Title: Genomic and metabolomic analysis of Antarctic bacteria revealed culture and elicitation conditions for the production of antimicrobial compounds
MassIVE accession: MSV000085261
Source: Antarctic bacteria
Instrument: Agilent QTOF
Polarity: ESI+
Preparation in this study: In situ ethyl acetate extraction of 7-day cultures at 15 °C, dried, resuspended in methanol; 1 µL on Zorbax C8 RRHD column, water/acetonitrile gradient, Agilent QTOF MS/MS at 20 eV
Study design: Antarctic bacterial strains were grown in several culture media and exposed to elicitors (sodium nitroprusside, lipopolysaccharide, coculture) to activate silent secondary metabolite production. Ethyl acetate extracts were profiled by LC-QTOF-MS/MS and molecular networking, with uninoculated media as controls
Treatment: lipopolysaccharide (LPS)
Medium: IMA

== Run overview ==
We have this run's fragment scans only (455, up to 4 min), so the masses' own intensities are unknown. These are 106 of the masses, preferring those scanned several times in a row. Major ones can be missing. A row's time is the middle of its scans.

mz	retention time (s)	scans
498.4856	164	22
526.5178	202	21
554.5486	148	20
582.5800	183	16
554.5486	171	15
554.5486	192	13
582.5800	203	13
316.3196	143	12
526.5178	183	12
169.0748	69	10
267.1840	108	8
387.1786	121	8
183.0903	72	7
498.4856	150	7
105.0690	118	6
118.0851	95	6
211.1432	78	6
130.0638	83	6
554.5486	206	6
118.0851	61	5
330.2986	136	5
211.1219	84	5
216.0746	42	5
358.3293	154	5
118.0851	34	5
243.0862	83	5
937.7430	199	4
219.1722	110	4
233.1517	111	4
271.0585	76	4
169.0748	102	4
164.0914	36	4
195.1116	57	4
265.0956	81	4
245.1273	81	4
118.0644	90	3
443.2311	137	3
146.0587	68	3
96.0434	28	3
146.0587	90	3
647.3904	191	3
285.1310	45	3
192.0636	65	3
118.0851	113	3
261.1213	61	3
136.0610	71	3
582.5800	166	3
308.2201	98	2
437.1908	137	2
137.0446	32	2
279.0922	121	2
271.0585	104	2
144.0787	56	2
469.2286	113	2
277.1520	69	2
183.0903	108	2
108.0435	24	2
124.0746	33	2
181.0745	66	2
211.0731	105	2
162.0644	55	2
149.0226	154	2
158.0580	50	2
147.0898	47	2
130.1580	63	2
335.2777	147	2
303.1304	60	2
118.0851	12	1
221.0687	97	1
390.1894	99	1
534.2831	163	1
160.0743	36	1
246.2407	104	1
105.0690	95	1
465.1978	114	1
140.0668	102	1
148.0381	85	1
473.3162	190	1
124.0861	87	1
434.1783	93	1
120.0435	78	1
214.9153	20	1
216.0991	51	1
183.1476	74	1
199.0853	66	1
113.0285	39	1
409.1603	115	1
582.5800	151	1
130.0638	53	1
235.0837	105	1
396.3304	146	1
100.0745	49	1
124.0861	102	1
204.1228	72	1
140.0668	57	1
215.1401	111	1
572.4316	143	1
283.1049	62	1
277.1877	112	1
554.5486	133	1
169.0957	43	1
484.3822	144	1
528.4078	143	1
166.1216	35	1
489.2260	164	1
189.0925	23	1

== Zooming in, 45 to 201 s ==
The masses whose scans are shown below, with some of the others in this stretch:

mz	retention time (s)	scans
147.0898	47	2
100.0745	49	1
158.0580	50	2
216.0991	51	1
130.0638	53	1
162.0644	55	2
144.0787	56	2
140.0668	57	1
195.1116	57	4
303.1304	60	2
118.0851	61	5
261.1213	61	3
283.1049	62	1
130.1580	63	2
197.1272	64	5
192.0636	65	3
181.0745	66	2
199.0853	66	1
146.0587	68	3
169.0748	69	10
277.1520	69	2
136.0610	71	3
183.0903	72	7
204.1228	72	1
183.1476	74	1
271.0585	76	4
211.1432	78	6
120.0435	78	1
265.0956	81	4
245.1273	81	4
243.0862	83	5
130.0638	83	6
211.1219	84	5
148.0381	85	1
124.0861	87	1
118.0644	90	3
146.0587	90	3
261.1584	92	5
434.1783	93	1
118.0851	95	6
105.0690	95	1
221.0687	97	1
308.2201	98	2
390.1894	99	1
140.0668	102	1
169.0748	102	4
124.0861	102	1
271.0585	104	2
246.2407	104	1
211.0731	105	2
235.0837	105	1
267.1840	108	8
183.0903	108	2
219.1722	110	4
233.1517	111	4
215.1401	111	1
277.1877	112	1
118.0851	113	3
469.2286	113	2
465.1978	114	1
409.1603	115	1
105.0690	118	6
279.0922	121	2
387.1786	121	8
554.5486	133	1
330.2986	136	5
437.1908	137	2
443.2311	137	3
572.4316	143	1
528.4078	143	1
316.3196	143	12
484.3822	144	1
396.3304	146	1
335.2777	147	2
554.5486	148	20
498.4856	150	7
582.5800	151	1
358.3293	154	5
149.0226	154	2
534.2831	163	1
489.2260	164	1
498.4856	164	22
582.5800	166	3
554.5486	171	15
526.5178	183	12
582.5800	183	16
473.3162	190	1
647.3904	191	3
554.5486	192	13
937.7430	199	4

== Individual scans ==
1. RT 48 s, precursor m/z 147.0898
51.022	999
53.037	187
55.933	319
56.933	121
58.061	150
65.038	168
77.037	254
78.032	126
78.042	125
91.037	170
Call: Likely formula C9H10N2 ([M+H]+, ion C9H11N2+). A better scan would help confirm this. Confidence 0.77.
Peaks: 78.032: C5H4N+ (C4H7N lost); 65.038: C5H5+ (C4H6N2 lost); 53.037: C4H5+ (C5H6N2 lost); 51.022: C4H3+ (C5H8N2 lost)
Structure candidates for C9H10N2 [M+H]+, most likely first: Dimethylbenzimidazole, Cc1cc2nc[nH]c2cc1C (0.47); 1,3-Dimethylpyrrolo[1,2-a]pyrazine, Cc1cn2cccc2c(C)n1 (0.05); 3,4-Dimethylpyrrolo[1,2-a]pyrazine, Cc1ncc2cccn2c1C (0.04); something else (0.44)

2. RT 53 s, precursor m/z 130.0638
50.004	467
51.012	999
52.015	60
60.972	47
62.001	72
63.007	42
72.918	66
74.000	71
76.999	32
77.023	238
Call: Tentative composition C9H8N+. Some main peaks are unassigned, so the spectrum may be mixed.

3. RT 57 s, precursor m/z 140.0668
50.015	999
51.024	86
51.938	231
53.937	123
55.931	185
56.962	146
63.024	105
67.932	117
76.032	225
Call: Likely formula C5H11NO2 ([M+Na]+, ion C5H11NNaO2+). Another ion of the same compound would help confirm this. Confidence 0.78.
Peaks: 63.024: C5H3+; 51.024: C4H3+

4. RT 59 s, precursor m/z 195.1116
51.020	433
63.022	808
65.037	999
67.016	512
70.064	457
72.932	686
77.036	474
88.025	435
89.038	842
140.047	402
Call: Tentative composition C10H15N2O2+. Confidence 0.70.
Peaks: 89.038: C7H5+ (C3H10N2O2 lost); 70.064: C4H8N+ (C6H7NO2 lost); 67.016: C4H3O+ (C6H12N2O lost); 65.037: C5H5+ (C5H10N2O2 lost); 63.022: C5H3+ (C5H12N2O2 lost)

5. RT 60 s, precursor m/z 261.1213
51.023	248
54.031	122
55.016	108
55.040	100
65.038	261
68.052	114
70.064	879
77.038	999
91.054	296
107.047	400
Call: [M+H]+ of C14H16N2O3; probably cyclo(tyrosyl-prolyl), O=C1NC(Cc2ccc(O)cc2)C(=O)N2CCCC12 or a near isomer. Confidence 0.89. Likely class: Carboxylic acids and derivatives.
Peaks: 107.047: C7H7O+ (C7H10N2O2 lost); 91.054: C7H7+ (C7H10N2O3 lost); 77.038: C6H5+ (C8H12N2O3 lost); 70.064: C4H8N+ (C10H9NO3 lost); 65.038: C5H5+ (C9H12N2O3 lost); 55.016: C3H3O+; 51.023: C4H3+

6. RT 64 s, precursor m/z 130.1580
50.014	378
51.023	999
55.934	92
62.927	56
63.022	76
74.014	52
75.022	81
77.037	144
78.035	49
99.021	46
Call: The ion is C8H20N+.

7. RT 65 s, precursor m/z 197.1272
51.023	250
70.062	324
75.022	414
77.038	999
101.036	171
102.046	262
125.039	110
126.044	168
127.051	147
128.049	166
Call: Likely formula C10H16N2O2 ([M+H]+, ion C10H17N2O2+). Confidence 0.79.
Peaks: 127.051: C5H7N2O2+ (C5H10 lost); 101.036: C3H5N2O2+ (C7H12 lost); 77.038: C6H5+ (C4H12N2O2 lost); 51.023: C4H3+ (C6H14N2O2 lost)

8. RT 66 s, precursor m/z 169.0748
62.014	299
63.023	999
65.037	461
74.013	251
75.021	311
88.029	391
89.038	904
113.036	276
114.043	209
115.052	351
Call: [M+H]+ of C11H8N2; best candidate, uncertain: Norharman, c1ccc2c(c1)[nH]c1cnccc12. Confidence 0.53.
Peaks: 89.038: C7H5+ (C4H4N2 lost); 65.037: C5H5+ (C6H4N2 lost); 63.023: C5H3+ (C6H6N2 lost)
Structure candidates for C11H8N2 [M+H]+, most likely first: Norharman, c1ccc2c(c1)[nH]c1cnccc12 (0.53); C1=Cc2c[nH]c3cccc(c23)C=N1 (0.04); something else (0.43)

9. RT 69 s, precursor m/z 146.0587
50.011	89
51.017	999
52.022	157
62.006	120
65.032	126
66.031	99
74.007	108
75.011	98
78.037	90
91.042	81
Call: The ion is C9H8NO+. A better scan would help confirm this. Some main peaks are unassigned, so the spectrum may be mixed.

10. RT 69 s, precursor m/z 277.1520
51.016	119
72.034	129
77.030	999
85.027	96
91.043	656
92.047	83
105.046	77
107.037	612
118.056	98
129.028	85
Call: The ion is C15H21N2O3+. A better scan would help confirm this. Some main peaks are unassigned, so the spectrum may be mixed.

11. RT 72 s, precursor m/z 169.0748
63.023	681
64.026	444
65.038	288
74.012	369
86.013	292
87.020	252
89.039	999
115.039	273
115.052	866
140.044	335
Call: [M+H]+ of C11H8N2; a weak lead is Norharman, c1ccc2c(c1)[nH]c1cnccc12 or something close to it. A better scan would help confirm this. Confidence 0.62.
Peaks: 115.052: C9H7+ (C2H2N2 lost); 89.039: C7H5+ (C4H4N2 lost); 65.038: C5H5+ (C6H4N2 lost); 63.023: C5H3+ (C6H6N2 lost)

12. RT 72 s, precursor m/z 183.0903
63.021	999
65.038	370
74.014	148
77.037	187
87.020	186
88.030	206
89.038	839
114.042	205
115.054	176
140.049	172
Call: [M+H]+ of C12H10N2; best candidate, uncertain: Harman, Cc1nccc2c1[nH]c1ccccc12. Confidence 0.53.
Peaks: 140.049: C10H6N+ (C2H5N lost); 115.054: C9H7+ (C3H4N2 lost); 89.038: C7H5+ (C5H6N2 lost); 77.037: C6H5+ (C6H6N2 lost); 65.038: C5H5+ (C7H6N2 lost); 63.021: C5H3+ (C7H8N2 lost)
Structure candidates for C12H10N2 [M+H]+, most likely first: Harman, Cc1nccc2c1[nH]c1ccccc12 (0.53); Marinoquinoline A, Cc1nc2ccccc2c2cc[nH]c12 (0.03); something else (0.44)

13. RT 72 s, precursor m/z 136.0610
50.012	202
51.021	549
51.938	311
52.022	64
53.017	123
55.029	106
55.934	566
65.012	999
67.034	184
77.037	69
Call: The ion is C5H6N5+. A better scan would help confirm this. Some main peaks are unassigned, so the spectrum may be mixed.

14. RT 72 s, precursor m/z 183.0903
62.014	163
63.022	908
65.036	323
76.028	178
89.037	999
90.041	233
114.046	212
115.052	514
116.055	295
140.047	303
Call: [M+H]+ of C12H10N2; best candidate, uncertain: Harman, Cc1nccc2c1[nH]c1ccccc12. Confidence 0.53.
Peaks: 115.052: C9H7+ (C3H4N2 lost); 89.037: C7H5+ (C5H6N2 lost); 63.022: C5H3+ (C7H8N2 lost)
Structure candidates for C12H10N2 [M+H]+, most likely first: Harman, Cc1nccc2c1[nH]c1ccccc12 (0.53); Marinoquinoline A, Cc1nc2ccccc2c2cc[nH]c12 (0.03); something else (0.44)

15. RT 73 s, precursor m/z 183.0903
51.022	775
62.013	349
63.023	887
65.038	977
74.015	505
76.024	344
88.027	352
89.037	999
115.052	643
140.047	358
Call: [M+H]+ of C12H10N2; best candidate, uncertain: Harman, Cc1nccc2c1[nH]c1ccccc12. Confidence 0.52.
Peaks: 115.052: C9H7+ (C3H4N2 lost); 89.037: C7H5+ (C5H6N2 lost); 65.038: C5H5+ (C7H6N2 lost); 63.023: C5H3+ (C7H8N2 lost); 51.022: C4H3+ (C8H8N2 lost)
Structure candidates for C12H10N2 [M+H]+, most likely first: Harman, Cc1nccc2c1[nH]c1ccccc12 (0.52); Marinoquinoline A, Cc1nc2ccccc2c2cc[nH]c12 (0.03); something else (0.45)

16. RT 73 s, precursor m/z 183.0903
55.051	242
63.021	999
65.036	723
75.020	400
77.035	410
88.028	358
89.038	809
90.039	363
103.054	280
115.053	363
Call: The ion is C12H11N2+. A better scan would help confirm this. Some main peaks are unassigned, so the spectrum may be mixed.

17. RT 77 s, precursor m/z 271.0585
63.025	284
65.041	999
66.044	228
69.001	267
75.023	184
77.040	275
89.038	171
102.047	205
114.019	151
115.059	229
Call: Tentative composition C15H11O5+. Some main peaks are unassigned, so the spectrum may be mixed.

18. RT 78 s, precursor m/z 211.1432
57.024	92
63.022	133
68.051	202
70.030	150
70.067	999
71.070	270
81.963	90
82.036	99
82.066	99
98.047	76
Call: Likely formula C11H18N2O2 ([M+H]+, ion C11H19N2O2+). Some main peaks are unassigned, so the spectrum may be mixed.

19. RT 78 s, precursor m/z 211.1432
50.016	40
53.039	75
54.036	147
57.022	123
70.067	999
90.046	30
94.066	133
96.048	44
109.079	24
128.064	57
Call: The ion is C11H19N2O2+. A better scan would help confirm this. Some main peaks are unassigned, so the spectrum may be mixed.

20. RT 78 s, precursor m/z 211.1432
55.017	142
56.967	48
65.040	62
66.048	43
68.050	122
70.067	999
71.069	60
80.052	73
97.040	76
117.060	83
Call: The ion is C11H19N2O2+. A better scan would help confirm this. Some main peaks are unassigned, so the spectrum may be mixed.

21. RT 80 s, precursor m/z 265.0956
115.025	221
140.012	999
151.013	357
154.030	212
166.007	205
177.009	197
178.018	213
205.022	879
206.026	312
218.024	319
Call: Tentative composition C16H13N2O2+. A better scan would help confirm this. Some main peaks are unassigned, so the spectrum may be mixed.

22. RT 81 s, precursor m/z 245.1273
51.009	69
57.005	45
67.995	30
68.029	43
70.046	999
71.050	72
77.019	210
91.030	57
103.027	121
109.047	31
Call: Tentative composition C14H17N2O2+. A better scan would help confirm this. Some main peaks are unassigned, so the spectrum may be mixed.

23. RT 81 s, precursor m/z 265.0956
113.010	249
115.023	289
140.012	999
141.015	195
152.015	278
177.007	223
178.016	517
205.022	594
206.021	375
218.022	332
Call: Tentative composition C16H13N2O2+. A better scan would help confirm this. Some main peaks are unassigned, so the spectrum may be mixed.

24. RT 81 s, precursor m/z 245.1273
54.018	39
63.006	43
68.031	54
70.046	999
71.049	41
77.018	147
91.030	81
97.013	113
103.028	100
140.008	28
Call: Tentative composition C14H17N2O2+. A better scan would help confirm this. Some main peaks are unassigned, so the spectrum may be mixed.

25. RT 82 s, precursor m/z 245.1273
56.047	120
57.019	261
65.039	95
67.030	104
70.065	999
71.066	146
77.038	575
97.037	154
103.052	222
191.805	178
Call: [M+H]+ of C14H16N2O2; a weak lead is cyclo(L-Phe-D-Pro), O=C1NC(Cc2ccccc2)C(=O)N2CCCC12 or something close to it. Confidence 0.67.
Peaks: 77.038: C6H5+ (C8H12N2O2 lost); 70.065: C4H8N+ (C10H9NO2 lost); 67.030: C3H3N2+ (C11H14O2 lost); 65.039: C5H5+ (C9H12N2O2 lost)

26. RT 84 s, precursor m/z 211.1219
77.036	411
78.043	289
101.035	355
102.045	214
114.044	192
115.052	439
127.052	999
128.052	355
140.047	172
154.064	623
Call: Tentative composition C14H15N2+. A better scan would help confirm this. Some main peaks are unassigned, so the spectrum may be mixed.

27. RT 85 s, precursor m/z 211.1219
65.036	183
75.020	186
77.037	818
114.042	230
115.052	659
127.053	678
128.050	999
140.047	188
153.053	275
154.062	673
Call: The ion is C14H15N2+. A better scan would help confirm this. Some main peaks are unassigned, so the spectrum may be mixed.

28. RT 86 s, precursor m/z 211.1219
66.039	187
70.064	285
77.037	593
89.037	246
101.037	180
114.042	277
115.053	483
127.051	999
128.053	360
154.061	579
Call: The ion is C14H15N2+. A better scan would help confirm this. Some main peaks are unassigned, so the spectrum may be mixed.

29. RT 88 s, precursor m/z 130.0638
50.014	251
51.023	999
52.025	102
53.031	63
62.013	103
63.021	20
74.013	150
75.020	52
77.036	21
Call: The ion is C9H8N+. A better scan would help confirm this. Confidence 0.93.
Peaks: 51.023: C4H3+ (C5H5N lost)

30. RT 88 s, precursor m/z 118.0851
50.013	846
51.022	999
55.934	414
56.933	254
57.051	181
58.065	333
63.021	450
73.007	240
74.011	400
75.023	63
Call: The ion is C5H12NO2+. A better scan would help confirm this. Some main peaks are unassigned, so the spectrum may be mixed.

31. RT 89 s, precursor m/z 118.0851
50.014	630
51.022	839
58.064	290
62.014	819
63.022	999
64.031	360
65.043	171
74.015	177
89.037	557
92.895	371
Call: Tentative composition C5H12NO2+.

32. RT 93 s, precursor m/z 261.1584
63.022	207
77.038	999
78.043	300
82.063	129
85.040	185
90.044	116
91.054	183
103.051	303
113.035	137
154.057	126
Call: Tentative composition C15H21N2O2+. Confidence 0.59.
Peaks: 113.035: C4H5N2O2+ (C11H16 lost); 103.051: C3H7N2O2+ (C12H14 lost); 91.054: C7H7+ (C8H14N2O2 lost); 85.040: C3H5N2O+ (C12H16O lost); 77.038: C6H5+ (C9H16N2O2 lost); 63.022: C5H3+ (C10H18N2O2 lost)

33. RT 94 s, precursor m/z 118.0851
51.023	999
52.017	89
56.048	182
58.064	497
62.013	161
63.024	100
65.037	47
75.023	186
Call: Tentative composition C5H12NO2+. Confidence 0.64.
Peaks: 65.037: C5H5+ (2 H2O + NH3 lost); 58.064: C3H8N+ (C2H4O2 lost); 56.048: C3H6N+ (C2H6O2 lost); 52.017: C3H2N+; 51.023: C4H3+

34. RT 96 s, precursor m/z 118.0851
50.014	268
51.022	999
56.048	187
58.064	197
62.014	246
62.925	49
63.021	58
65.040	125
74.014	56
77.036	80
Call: Tentative composition C5H12NO2+. Confidence 0.67. Likely class: Carboxylic acids and derivatives.
Peaks: 65.040: C5H5+ (2 H2O + NH3 lost); 58.064: C3H8N+ (C2H4O2 lost); 56.048: C3H6N+ (C2H6O2 lost); 51.022: C4H3+

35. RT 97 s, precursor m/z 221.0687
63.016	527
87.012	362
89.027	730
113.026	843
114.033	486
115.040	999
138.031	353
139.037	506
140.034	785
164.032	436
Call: The ion is C14H9N2O+. A better scan would help confirm this. Some main peaks are unassigned, so the spectrum may be mixed.

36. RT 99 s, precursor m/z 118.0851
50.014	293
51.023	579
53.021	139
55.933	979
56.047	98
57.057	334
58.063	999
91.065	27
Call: The ion is C5H12NO2+. A better scan would help confirm this. Some main peaks are unassigned, so the spectrum may be mixed.

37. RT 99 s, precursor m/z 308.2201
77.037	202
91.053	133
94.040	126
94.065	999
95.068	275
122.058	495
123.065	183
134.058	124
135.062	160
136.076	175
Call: Likely formula C18H29NO3 ([M+H]+, ion C18H30NO3+). Confidence 0.77. Likely class: Pyridines and derivatives.
Peaks: 136.076: C8H10NO+ (C10H20O2 lost); 134.058: C8H8NO+ (C10H22O2 lost); 122.058: C7H8NO+ (C11H22O2 lost); 94.065: C6H8N+; 91.053: C7H7+; 77.037: C6H5+
Structure candidates for C18H29NO3 [M+H]+, most likely first: 1-hydroxy-12-(5-hydroxy-6-methylpyridin-2-yl)dodecan-6-one, Cc1nc(CCCCCCC(=O)CCCCCO)ccc1O (0.19); something else (0.81)

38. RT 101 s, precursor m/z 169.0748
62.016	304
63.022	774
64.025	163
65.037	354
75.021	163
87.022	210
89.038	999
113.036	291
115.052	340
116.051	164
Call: Likely formula C11H8N2 ([M+H]+, ion C11H9N2+). A better scan would help confirm this. Confidence 0.93.
Peaks: 89.038: C7H5+ (C4H4N2 lost); 65.037: C5H5+ (C6H4N2 lost); 63.022: C5H3+ (C6H6N2 lost)
Structure candidates for C11H8N2 [M+H]+, most likely first: Norharman, c1ccc2c(c1)[nH]c1cnccc12 (0.18); C1=Cc2c[nH]c3cccc(c23)C=N1 (0.07); something else (0.75)

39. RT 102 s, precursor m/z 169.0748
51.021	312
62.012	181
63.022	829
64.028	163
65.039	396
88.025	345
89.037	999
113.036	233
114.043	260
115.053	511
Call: [M+H]+ of C11H8N2; best candidate, uncertain: Norharman, c1ccc2c(c1)[nH]c1cnccc12. Confidence 0.53.
Peaks: 115.053: C9H7+ (C2H2N2 lost); 89.037: C7H5+ (C4H4N2 lost); 65.039: C5H5+ (C6H4N2 lost); 63.022: C5H3+ (C6H6N2 lost); 51.021: C4H3+ (C7H6N2 lost)
Structure candidates for C11H8N2 [M+H]+, most likely first: Norharman, c1ccc2c(c1)[nH]c1cnccc12 (0.53); C1=Cc2c[nH]c3cccc(c23)C=N1 (0.04); something else (0.43)

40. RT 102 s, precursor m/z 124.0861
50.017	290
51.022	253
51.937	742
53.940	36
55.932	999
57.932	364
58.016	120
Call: Reads as inorganic or metal-containing ion. Confidence 0.80.

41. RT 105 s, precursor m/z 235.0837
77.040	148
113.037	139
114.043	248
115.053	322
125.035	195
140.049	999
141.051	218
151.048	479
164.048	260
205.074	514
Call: Likely formula C15H10N2O ([M+H]+, ion C15H11N2O+). A better scan would help confirm this. Confidence 0.87.
Peaks: 205.074: C14H9N2+ (CH2O lost); 140.049: C10H6N+ (C5H5NO lost); 115.053: C9H7+ (C6H4N2O lost); 113.037: C9H5+ (C6H6N2O lost)
Structure candidates for C15H10N2O [M+H]+, most likely first: Cc1cc(=O)c2nccc3c4ccccc4n1c23 (0.14); something else (0.86)

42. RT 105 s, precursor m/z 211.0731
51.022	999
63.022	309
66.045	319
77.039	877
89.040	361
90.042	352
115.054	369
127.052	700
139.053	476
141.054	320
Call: Fragments with one fitting formula: 77.039 C6H5+. No confident formula. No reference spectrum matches.

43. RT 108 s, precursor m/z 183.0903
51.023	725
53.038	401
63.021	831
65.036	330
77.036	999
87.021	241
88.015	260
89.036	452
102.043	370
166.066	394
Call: The ion is C12H11N2+. A better scan would help confirm this. Some main peaks are unassigned, so the spectrum may be mixed.

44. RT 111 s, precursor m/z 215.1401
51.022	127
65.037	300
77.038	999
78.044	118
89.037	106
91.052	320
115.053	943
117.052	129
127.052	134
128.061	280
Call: Tentative composition C15H19O+. Another ion of the same compound would help confirm this. Confidence 0.58.
Peaks: 127.052: C10H7+ (C5H12O lost); 115.053: C9H7+ (C6H12O lost); 89.037: C7H5+ (C8H14O lost); 77.038: C6H5+ (C9H14O lost); 65.037: C5H5+ (C10H14O lost); 51.022: C4H3+ (C11H16O lost)

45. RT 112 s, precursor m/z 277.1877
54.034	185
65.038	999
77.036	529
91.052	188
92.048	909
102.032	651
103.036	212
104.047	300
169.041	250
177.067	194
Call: Fragments with one fitting formula: 54.034 C3H4N+. No confident formula. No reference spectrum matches.

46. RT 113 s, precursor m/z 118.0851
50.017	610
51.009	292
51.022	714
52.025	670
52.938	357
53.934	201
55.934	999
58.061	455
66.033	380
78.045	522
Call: The ion is C5H12NO2+. A better scan would help confirm this. Some main peaks are unassigned, so the spectrum may be mixed.

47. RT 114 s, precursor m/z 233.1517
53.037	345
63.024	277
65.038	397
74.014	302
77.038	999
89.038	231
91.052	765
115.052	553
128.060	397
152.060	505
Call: The ion is C15H21O2+. A better scan would help confirm this. Some main peaks are unassigned, so the spectrum may be mixed.

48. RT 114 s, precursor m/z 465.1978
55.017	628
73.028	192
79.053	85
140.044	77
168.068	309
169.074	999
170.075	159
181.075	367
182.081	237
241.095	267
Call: Fragments with one fitting formula: 73.028 C3H5O2+, 55.017 C3H3O+. No confident formula. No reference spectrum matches.

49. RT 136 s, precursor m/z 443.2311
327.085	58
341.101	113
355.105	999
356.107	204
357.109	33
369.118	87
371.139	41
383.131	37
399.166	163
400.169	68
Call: The ion is C28H31N2O3+. Some main peaks are unassigned, so the spectrum may be mixed.

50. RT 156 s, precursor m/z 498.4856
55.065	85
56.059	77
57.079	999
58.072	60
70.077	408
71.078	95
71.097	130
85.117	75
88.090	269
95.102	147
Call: The ion is C31H64NO3+. A better scan would help confirm this. Some main peaks are unassigned, so the spectrum may be mixed.

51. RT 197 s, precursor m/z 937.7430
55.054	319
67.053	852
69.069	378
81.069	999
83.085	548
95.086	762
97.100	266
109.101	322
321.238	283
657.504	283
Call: Tentative composition C57H102NaO8+. Confidence 0.59.
Peaks: 109.101: C8H13+; 97.100: C7H13+; 95.086: C7H11+; 83.085: C6H11+; 81.069: C6H9+; 69.069: C5H9+; 67.053: C5H7+; 55.054: C4H7+

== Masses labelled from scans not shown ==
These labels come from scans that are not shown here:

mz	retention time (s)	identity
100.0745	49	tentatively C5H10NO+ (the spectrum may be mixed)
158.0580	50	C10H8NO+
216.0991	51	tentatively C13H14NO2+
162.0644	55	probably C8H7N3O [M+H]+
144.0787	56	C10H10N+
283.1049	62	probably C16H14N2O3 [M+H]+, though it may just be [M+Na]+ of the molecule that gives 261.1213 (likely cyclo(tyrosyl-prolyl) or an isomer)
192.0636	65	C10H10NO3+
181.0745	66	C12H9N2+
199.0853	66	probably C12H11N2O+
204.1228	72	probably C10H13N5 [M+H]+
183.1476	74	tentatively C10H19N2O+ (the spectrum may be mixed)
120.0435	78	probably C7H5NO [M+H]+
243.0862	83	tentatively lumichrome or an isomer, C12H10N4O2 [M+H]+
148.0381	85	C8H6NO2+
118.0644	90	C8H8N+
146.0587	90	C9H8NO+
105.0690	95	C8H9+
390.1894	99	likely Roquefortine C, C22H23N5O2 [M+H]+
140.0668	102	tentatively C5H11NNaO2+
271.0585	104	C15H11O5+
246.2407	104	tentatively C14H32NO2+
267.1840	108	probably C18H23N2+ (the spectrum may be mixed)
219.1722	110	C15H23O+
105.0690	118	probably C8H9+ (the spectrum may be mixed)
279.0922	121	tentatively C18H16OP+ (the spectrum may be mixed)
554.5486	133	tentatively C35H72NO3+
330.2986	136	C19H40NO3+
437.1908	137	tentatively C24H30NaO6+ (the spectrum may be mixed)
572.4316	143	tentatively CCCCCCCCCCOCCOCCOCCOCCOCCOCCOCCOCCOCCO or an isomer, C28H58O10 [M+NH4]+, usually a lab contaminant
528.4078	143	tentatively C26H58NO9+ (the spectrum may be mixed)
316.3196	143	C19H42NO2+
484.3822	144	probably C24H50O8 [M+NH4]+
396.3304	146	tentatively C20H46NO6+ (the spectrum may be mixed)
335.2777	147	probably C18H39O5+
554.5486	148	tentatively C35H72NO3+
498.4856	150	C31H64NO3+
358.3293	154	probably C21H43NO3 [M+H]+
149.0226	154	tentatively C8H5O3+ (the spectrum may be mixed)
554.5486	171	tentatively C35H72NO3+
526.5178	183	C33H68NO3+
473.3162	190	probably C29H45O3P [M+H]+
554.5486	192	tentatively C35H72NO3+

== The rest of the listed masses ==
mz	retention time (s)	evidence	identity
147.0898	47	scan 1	probably C9H10N2 [M+H]+
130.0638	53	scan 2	tentatively C9H8N+ (the spectrum may be mixed)
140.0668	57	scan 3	probably C5H11NO2 [M+Na]+
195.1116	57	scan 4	tentatively C10H15N2O2+
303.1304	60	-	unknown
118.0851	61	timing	probably [M+H]+ of the molecule that gives 140.0668 (C5H11NO2)
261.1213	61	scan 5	likely cyclo(tyrosyl-prolyl) or an isomer, C14H16N2O3 [M+H]+
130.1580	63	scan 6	probably C8H20N+
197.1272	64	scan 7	probably C10H16N2O2 [M+H]+
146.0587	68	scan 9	probably C9H8NO+ (the spectrum may be mixed)
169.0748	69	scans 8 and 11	tentatively Norharman, C11H8N2 [M+H]+
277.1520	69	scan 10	probably C15H21N2O3+ (the spectrum may be mixed)
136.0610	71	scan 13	probably C5H6N5+ (the spectrum may be mixed)
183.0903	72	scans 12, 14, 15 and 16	tentatively Harman, C12H10N2 [M+H]+
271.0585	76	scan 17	tentatively C15H11O5+ (the spectrum may be mixed)
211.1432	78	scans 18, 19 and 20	probably C11H18N2O2 [M+H]+ (the spectrum may be mixed)
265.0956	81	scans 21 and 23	tentatively C16H13N2O2+ (the spectrum may be mixed)
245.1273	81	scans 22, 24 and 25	tentatively cyclo(L-Phe-D-Pro) or an isomer, C14H16N2O2 [M+H]+
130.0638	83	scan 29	probably C9H8N+
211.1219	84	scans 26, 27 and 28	tentatively C14H15N2+ (the spectrum may be mixed)
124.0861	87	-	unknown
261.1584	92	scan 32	tentatively C15H21N2O2+
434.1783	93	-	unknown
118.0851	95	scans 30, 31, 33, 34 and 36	probably C5H12NO2+ (the spectrum may be mixed)
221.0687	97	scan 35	probably C14H9N2O+ (the spectrum may be mixed)
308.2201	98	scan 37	probably C18H29NO3 [M+H]+
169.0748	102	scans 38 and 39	tentatively Norharman, C11H8N2 [M+H]+
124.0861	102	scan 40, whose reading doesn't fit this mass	unknown
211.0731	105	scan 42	unknown
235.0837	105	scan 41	probably C15H10N2O [M+H]+
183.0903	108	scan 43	probably C12H11N2+ (the spectrum may be mixed)
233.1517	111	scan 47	probably C15H21O2+ (the spectrum may be mixed)
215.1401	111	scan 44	tentatively C15H19O+
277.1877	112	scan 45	unknown
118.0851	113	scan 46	probably C5H12NO2+ (the spectrum may be mixed)
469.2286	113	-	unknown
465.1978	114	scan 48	unknown
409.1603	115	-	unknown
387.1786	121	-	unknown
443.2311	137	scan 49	probably C28H31N2O3+ (the spectrum may be mixed)
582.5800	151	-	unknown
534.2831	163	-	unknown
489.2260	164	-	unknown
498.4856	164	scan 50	probably C31H64NO3+ (the spectrum may be mixed)
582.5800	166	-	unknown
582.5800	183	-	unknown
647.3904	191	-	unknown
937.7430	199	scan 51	tentatively C57H102NaO8+

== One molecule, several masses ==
- At 57 s, 2 masses probably come from one molecule, C5H11NO2: 140.0668 [M+Na]+ and 118.0851 [M+H]+.